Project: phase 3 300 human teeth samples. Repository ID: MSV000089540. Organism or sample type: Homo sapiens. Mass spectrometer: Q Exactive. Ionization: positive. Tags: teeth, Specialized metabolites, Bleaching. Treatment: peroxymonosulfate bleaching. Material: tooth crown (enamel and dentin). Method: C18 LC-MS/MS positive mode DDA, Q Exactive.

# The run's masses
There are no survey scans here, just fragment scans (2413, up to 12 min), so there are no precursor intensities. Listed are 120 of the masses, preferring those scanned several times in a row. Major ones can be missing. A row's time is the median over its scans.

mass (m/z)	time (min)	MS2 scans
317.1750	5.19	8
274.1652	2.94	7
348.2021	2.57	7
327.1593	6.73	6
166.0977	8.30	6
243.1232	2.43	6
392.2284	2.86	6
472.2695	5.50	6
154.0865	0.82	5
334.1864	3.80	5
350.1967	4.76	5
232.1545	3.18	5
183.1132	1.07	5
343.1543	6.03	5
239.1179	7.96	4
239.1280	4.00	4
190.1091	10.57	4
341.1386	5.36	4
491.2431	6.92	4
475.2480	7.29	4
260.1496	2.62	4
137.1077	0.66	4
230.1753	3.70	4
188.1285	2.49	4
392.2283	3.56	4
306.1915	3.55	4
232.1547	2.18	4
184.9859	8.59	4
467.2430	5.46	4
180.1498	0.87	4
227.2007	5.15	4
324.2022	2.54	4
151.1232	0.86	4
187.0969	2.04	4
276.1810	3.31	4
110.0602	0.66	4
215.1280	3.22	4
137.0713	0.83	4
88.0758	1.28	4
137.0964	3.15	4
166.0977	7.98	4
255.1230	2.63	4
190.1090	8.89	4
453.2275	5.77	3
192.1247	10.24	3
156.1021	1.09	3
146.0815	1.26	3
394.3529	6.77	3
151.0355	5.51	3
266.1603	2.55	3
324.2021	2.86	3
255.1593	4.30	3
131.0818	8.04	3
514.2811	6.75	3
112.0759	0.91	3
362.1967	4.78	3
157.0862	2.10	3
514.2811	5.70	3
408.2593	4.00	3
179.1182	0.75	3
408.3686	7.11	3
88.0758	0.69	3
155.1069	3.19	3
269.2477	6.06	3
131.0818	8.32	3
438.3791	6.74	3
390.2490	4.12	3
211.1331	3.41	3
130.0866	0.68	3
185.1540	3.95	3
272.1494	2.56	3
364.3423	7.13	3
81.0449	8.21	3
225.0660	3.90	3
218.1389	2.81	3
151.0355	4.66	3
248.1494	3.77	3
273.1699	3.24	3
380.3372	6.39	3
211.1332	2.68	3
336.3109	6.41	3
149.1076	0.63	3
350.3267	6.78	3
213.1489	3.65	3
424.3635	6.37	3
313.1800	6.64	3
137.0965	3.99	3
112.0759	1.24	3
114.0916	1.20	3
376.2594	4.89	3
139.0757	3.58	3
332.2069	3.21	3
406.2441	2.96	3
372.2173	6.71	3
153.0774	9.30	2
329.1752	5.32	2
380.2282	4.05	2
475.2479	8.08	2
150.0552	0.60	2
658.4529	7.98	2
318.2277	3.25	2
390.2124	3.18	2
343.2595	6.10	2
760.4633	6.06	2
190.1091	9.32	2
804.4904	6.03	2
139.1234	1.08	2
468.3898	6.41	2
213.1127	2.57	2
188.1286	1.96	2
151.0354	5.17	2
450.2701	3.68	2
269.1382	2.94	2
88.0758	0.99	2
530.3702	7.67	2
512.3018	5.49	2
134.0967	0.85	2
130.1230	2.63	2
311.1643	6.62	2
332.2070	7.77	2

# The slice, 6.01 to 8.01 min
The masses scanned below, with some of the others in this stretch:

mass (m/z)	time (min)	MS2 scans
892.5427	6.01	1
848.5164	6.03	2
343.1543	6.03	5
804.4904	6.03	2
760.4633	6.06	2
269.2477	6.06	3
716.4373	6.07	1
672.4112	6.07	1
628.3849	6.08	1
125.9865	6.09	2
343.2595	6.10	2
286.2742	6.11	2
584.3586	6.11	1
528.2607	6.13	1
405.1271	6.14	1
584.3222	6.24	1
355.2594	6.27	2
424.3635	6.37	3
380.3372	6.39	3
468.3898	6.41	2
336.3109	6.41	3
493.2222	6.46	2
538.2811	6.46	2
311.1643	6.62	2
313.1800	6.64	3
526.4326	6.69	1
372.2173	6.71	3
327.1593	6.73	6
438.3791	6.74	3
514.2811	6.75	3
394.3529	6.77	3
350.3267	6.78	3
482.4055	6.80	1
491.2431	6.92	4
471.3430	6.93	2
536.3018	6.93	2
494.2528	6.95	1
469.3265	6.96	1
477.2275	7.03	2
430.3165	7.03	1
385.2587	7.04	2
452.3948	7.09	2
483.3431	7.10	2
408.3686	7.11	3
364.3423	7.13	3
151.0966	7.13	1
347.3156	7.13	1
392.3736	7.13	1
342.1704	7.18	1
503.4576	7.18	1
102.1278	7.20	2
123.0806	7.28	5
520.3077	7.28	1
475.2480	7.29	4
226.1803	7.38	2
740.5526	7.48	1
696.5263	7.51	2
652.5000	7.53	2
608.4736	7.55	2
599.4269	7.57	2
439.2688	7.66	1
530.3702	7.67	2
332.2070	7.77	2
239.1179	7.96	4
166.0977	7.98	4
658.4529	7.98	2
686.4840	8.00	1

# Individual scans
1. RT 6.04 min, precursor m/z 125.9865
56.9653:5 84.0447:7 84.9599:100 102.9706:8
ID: Probably not a sample metabolite as such: calcium adduct ion, CaC3H4NO2+. Confidence 0.65.

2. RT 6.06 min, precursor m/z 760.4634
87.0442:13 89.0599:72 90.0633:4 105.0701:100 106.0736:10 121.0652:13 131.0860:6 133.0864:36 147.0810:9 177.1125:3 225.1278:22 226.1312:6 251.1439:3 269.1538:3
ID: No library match. No confident formula. Fragments with one fitting formula: 133.0864 C6H13O3+, 121.0652 C8H9O+, 105.0701 C8H9+, 89.0599 C4H9O2+, 87.0442 C4H7O2+.

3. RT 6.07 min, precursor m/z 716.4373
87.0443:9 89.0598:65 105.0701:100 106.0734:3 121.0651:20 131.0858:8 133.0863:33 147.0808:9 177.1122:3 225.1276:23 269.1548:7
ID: Peaks explained: 225.1276 C16H17O+, 105.0701 C8H9+. Tentative composition C40H62NO10+. Confidence 0.57.

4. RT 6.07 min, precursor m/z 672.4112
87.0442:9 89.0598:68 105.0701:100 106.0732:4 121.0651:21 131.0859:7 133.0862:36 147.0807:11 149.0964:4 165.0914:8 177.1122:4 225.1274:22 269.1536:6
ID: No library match. Formula candidates: C38H58NO9+ 0.74. Fragments with one fitting formula: 133.0862 C6H13O3+, 121.0651 C8H9O+, 105.0701 C8H9+, 89.0598 C4H9O2+, 87.0442 C4H7O2+.

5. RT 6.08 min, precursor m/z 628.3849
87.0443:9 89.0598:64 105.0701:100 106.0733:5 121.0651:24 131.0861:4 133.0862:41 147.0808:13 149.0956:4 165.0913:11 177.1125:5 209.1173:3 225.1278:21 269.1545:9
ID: Tentative composition C36H54NO8+. This scan alone may not settle the call. Confidence 0.76.

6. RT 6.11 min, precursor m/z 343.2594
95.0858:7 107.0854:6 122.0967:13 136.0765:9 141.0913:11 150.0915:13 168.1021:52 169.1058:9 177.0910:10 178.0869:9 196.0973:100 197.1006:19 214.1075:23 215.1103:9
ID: Ion C18H35N2O4+, likely [M+NH4]+ of C18H31NO4; structure open. Confidence 0.97.

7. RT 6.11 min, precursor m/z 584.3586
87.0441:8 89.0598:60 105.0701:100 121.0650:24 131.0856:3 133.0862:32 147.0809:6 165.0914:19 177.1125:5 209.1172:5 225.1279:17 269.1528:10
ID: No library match. Formula candidates: C34H50NO7+ 0.76. Fragments with one fitting formula: 165.0914 C10H13O2+, 133.0862 C6H13O3+, 121.0650 C8H9O+, 105.0701 C8H9+, 89.0598 C4H9O2+.

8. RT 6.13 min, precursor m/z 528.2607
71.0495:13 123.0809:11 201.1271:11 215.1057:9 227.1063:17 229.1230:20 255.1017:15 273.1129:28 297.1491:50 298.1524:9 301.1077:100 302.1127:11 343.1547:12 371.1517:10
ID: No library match. No confident formula. Fragments with one fitting formula: 71.0495 C4H7O+.

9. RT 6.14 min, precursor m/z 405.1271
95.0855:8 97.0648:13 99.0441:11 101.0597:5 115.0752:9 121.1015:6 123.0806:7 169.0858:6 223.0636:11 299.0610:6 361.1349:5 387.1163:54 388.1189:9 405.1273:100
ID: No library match. Formula candidates: C23H21N2O3S+ 0.59; C17H22N2NaO8+ 0.23; C12H26N2O11P+ 0.09. If right, neutral C23H20N2O3S, [M+H]+. Neutral losses: H2O to 387.1163. Fragments with one fitting formula: 121.1015 C9H13+, 115.0752 C6H11O2+, 99.0441 C5H7O2+, 97.0648 C6H9O+, 95.0855 C7H11+.

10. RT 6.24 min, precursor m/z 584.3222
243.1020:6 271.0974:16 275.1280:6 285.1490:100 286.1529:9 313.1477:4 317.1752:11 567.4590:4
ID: Peaks explained: 317.1752 C19H25O4+, 285.1490 C18H21O3+, 271.0974 C16H15O4+. Tentative composition C33H46NO8+. Confidence 0.51.

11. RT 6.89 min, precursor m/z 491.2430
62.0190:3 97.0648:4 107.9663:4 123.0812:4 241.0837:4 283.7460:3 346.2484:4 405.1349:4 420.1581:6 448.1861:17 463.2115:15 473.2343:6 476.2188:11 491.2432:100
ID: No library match. No confident formula. Neutral losses: H2O to 473.2343, C2H4 to 463.2115. Fragments with one fitting formula: 97.0648 C6H9O+.

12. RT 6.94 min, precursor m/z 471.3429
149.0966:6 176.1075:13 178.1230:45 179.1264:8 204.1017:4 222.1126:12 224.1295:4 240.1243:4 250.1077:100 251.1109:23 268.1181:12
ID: Tentative composition C25H47N2O6+. This ion alone may not settle the call. Confidence 0.69.

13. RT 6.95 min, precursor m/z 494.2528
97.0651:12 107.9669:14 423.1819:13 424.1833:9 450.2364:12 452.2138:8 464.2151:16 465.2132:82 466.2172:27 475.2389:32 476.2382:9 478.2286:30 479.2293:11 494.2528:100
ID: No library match. No confident formula. Fragments with one fitting formula: 97.0651 C6H9O+.

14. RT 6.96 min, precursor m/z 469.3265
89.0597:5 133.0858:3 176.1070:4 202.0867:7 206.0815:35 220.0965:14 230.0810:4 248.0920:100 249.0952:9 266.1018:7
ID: Assigned ions: 248.0920 C13H14NO4+, 206.0815 C11H12NO3+. Ion C25H45N2O6+, likely [M+NH4]+ of C25H41NO6; structure open. Confidence 0.83.

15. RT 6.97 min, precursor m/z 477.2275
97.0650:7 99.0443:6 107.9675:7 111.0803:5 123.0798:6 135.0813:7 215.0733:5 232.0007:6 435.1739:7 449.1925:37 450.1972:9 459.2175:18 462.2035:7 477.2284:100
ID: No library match. No confident formula. Neutral losses: H2O to 459.2175. Fragments with one fitting formula: 111.0803 C7H11O+, 99.0443 C5H7O2+, 97.0650 C6H9O+.

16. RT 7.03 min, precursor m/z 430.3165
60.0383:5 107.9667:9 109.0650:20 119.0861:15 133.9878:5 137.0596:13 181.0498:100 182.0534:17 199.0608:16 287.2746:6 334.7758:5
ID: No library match. No confident formula. Fragments with one fitting formula: 119.0861 C9H11+, 109.0650 C7H9O+.

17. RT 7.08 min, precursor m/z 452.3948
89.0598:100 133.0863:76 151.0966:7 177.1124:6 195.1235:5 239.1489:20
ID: Likely CCCCCCCCCCCCCCOCCOCCOCCOCCOCCO or a close isomer (C24H50O6, [M+NH4]+). Confidence 0.74.

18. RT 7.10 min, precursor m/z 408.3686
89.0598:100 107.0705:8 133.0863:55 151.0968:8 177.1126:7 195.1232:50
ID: Tentatively 2-[2-[2-(2-tetradecoxyethoxy)ethoxy]ethoxy]ethanol, CCCCCCCCCCCCCCOCCOCCOCCOCCO or a related isomer (C22H46O5, [M+NH4]+). Confidence 0.65.

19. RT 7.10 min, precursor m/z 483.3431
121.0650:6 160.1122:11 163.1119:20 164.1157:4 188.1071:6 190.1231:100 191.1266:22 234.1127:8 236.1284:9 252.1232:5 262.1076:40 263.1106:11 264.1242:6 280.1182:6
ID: Tentative composition C26H47N2O6+. This ion alone may not settle the call. Confidence 0.74.

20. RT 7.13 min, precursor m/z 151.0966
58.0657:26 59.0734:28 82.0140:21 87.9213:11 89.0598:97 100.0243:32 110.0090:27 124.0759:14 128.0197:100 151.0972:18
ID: Composition C6H15O4+; not identified further. Some main peaks are unassigned, so the spectrum may be mixed.

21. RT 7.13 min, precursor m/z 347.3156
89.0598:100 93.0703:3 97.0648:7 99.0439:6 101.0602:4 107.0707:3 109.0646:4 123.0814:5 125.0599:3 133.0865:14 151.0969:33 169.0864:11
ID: Tentatively 2-[2-(2-tetradecoxyethoxy)ethoxy]ethanol, CCCCCCCCCCCCCCOCCOCCOCCO or a related isomer (C20H42O4, [M+H]+). Confidence 0.56.

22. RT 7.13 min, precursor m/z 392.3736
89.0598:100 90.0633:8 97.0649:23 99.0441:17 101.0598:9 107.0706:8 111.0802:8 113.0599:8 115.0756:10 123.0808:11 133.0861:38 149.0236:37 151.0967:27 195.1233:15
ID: Tentatively 2-[2-(2-hexadecoxyethoxy)ethoxy]ethanol, CCCCCCCCCCCCCCCCOCCOCCOCCO or a related isomer (C22H46O4, [M+NH4]+). This scan alone may not settle the call. Confidence 0.61.

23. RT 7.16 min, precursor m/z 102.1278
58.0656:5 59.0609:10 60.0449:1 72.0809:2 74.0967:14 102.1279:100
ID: Assigned product ions: 74.0967 C4H12N+, 72.0809 C4H10N+, 58.0656 C3H8N+. Likely Triethylamine, CCN(CC)CC (C6H15N, [M+H]+). Confidence 0.72.
Possible structures for C6H15N [M+H]+ (probability): Triethylamine, CCN(CC)CC (72%); other (28%)

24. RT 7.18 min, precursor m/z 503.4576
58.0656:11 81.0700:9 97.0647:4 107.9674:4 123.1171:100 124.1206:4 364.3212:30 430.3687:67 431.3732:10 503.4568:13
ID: Formula C32H58N2O2 ([M+H]+), rings plus double bonds: 5. No structure assigned.

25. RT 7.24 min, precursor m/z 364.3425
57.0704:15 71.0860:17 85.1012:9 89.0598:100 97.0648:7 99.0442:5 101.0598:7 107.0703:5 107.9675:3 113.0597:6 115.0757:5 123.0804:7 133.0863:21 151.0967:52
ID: Appears at about the same time as scan 21, and the two masses fit one molecule, C20H42O4, as [M+H]+ there and [M+NH4]+ here. Tentatively 2-[2-(2-tetradecoxyethoxy)ethoxy]ethanol, CCCCCCCCCCCCCCOCCOCCOCCO or a related isomer (C20H42O4, [M+NH4]+). Confidence 0.57.

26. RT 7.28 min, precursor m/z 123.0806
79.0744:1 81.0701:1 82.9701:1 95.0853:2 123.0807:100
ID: Fragment formulas: 95.0853 C7H11+, 81.0701 C6H9+. Ion C8H11O+, likely [M+H]+ of C8H10O; structure open. Confidence 0.71.

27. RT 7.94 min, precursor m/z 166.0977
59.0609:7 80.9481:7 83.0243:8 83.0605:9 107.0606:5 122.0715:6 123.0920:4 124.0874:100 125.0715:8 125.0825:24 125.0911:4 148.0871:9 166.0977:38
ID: Composition C8H12N3O+; not identified further. Confidence 0.99.

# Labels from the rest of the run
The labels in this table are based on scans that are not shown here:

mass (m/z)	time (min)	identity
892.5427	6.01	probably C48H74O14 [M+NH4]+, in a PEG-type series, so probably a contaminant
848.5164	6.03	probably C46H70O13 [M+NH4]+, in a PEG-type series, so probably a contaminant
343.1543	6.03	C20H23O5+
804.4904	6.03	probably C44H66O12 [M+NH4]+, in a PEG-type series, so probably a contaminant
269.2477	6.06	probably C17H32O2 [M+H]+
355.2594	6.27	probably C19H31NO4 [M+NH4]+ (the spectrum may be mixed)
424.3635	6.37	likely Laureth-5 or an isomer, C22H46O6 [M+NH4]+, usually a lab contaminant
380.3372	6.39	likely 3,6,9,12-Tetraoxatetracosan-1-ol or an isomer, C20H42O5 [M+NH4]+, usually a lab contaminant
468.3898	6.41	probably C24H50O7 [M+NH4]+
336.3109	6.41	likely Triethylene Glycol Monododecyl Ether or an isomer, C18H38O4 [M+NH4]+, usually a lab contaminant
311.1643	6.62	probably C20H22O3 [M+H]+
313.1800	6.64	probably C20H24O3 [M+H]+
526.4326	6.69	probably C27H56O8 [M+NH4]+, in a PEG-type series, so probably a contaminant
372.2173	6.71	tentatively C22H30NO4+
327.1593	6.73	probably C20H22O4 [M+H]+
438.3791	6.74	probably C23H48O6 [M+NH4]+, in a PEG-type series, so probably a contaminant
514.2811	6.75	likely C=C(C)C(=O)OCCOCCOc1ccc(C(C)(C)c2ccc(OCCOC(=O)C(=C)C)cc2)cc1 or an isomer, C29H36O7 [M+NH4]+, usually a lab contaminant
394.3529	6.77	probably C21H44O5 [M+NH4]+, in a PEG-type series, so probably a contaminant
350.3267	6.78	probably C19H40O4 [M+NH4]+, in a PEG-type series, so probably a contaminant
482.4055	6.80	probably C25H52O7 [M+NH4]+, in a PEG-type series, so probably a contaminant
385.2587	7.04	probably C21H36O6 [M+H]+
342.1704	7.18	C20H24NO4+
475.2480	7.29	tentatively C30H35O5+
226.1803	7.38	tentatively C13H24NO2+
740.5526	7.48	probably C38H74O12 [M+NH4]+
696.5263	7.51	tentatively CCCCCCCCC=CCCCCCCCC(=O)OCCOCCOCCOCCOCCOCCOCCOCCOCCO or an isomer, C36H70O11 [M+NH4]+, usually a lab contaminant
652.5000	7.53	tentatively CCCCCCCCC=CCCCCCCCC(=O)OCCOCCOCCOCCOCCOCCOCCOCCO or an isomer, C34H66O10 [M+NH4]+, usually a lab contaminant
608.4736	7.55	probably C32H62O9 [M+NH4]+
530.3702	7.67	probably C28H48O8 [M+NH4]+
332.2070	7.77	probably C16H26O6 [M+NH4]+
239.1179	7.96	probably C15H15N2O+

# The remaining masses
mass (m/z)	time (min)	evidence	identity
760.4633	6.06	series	probably a PEG-type polymer or detergent, in a series with steps of C2H4O
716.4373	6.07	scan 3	tentatively C40H62NO10+, in a PEG-type series, so probably a contaminant
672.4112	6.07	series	probably a PEG-type polymer or detergent, in a series with steps of C2H4O
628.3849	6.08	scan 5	tentatively C36H54NO8+, in a PEG-type series, so probably a contaminant
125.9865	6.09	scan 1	probably a calcium adduct ion
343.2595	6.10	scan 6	probably C18H31NO4 [M+NH4]+
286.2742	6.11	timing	probably [M+NH4]+ of the molecule that gives 269.2477 (C17H32O2)
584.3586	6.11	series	probably a PEG-type polymer or detergent, in a series with steps of C2H4O
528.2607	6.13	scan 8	unlabelled
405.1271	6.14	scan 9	unlabelled
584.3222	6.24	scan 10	tentatively C33H46NO8+
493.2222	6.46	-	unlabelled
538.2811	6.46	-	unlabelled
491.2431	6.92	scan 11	unlabelled
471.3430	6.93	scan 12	tentatively C25H47N2O6+
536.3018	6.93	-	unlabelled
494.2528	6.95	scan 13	unlabelled
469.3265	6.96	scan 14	probably C25H41NO6 [M+NH4]+
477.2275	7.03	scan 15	unlabelled
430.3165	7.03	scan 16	unlabelled
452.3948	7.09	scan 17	likely CCCCCCCCCCCCCCOCCOCCOCCOCCOCCO or an isomer, C24H50O6 [M+NH4]+, usually a lab contaminant
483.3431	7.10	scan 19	tentatively C26H47N2O6+
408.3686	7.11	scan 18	tentatively 2-[2-[2-(2-tetradecoxyethoxy)ethoxy]ethoxy]ethanol or an isomer, C22H46O5 [M+NH4]+, usually a lab contaminant
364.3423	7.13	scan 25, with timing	probably [M+NH4]+ of the molecule that gives 347.3156 (tentatively 2-[2-(2-tetradecoxyethoxy)ethoxy]ethanol or an isomer), usually a lab contaminant
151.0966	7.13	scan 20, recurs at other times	probably C6H15O4+ (the spectrum may be mixed) (perhaps background, or a peak's tail)
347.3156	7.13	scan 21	tentatively 2-[2-(2-tetradecoxyethoxy)ethoxy]ethanol or an isomer, C20H42O4 [M+H]+, usually a lab contaminant
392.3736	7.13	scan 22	tentatively 2-[2-(2-hexadecoxyethoxy)ethoxy]ethanol or an isomer, C22H46O4 [M+NH4]+, usually a lab contaminant
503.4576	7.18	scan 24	probably C32H58N2O2 [M+H]+
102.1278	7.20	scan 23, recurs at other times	likely Triethylamine, C6H15N [M+H]+, usually a lab contaminant (perhaps background, or a peak's tail)
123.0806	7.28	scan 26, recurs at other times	probably C8H10O [M+H]+ (perhaps background, or a peak's tail)
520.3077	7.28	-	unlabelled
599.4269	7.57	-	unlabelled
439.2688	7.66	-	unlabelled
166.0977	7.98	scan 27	C8H12N3O+
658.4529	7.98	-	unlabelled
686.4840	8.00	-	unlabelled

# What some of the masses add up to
- At 6.06 min, 2 masses probably come from one molecule, C17H32O2: 269.2477 [M+H]+ and 286.2742 [M+NH4]+.
- At 7.13 min, 2 masses probably come from one molecule, tentatively 2-[2-(2-tetradecoxyethoxy)ethoxy]ethanol or an isomer (C20H42O4), usually a lab contaminant: 347.3156 [M+H]+ and 364.3423 [M+NH4]+.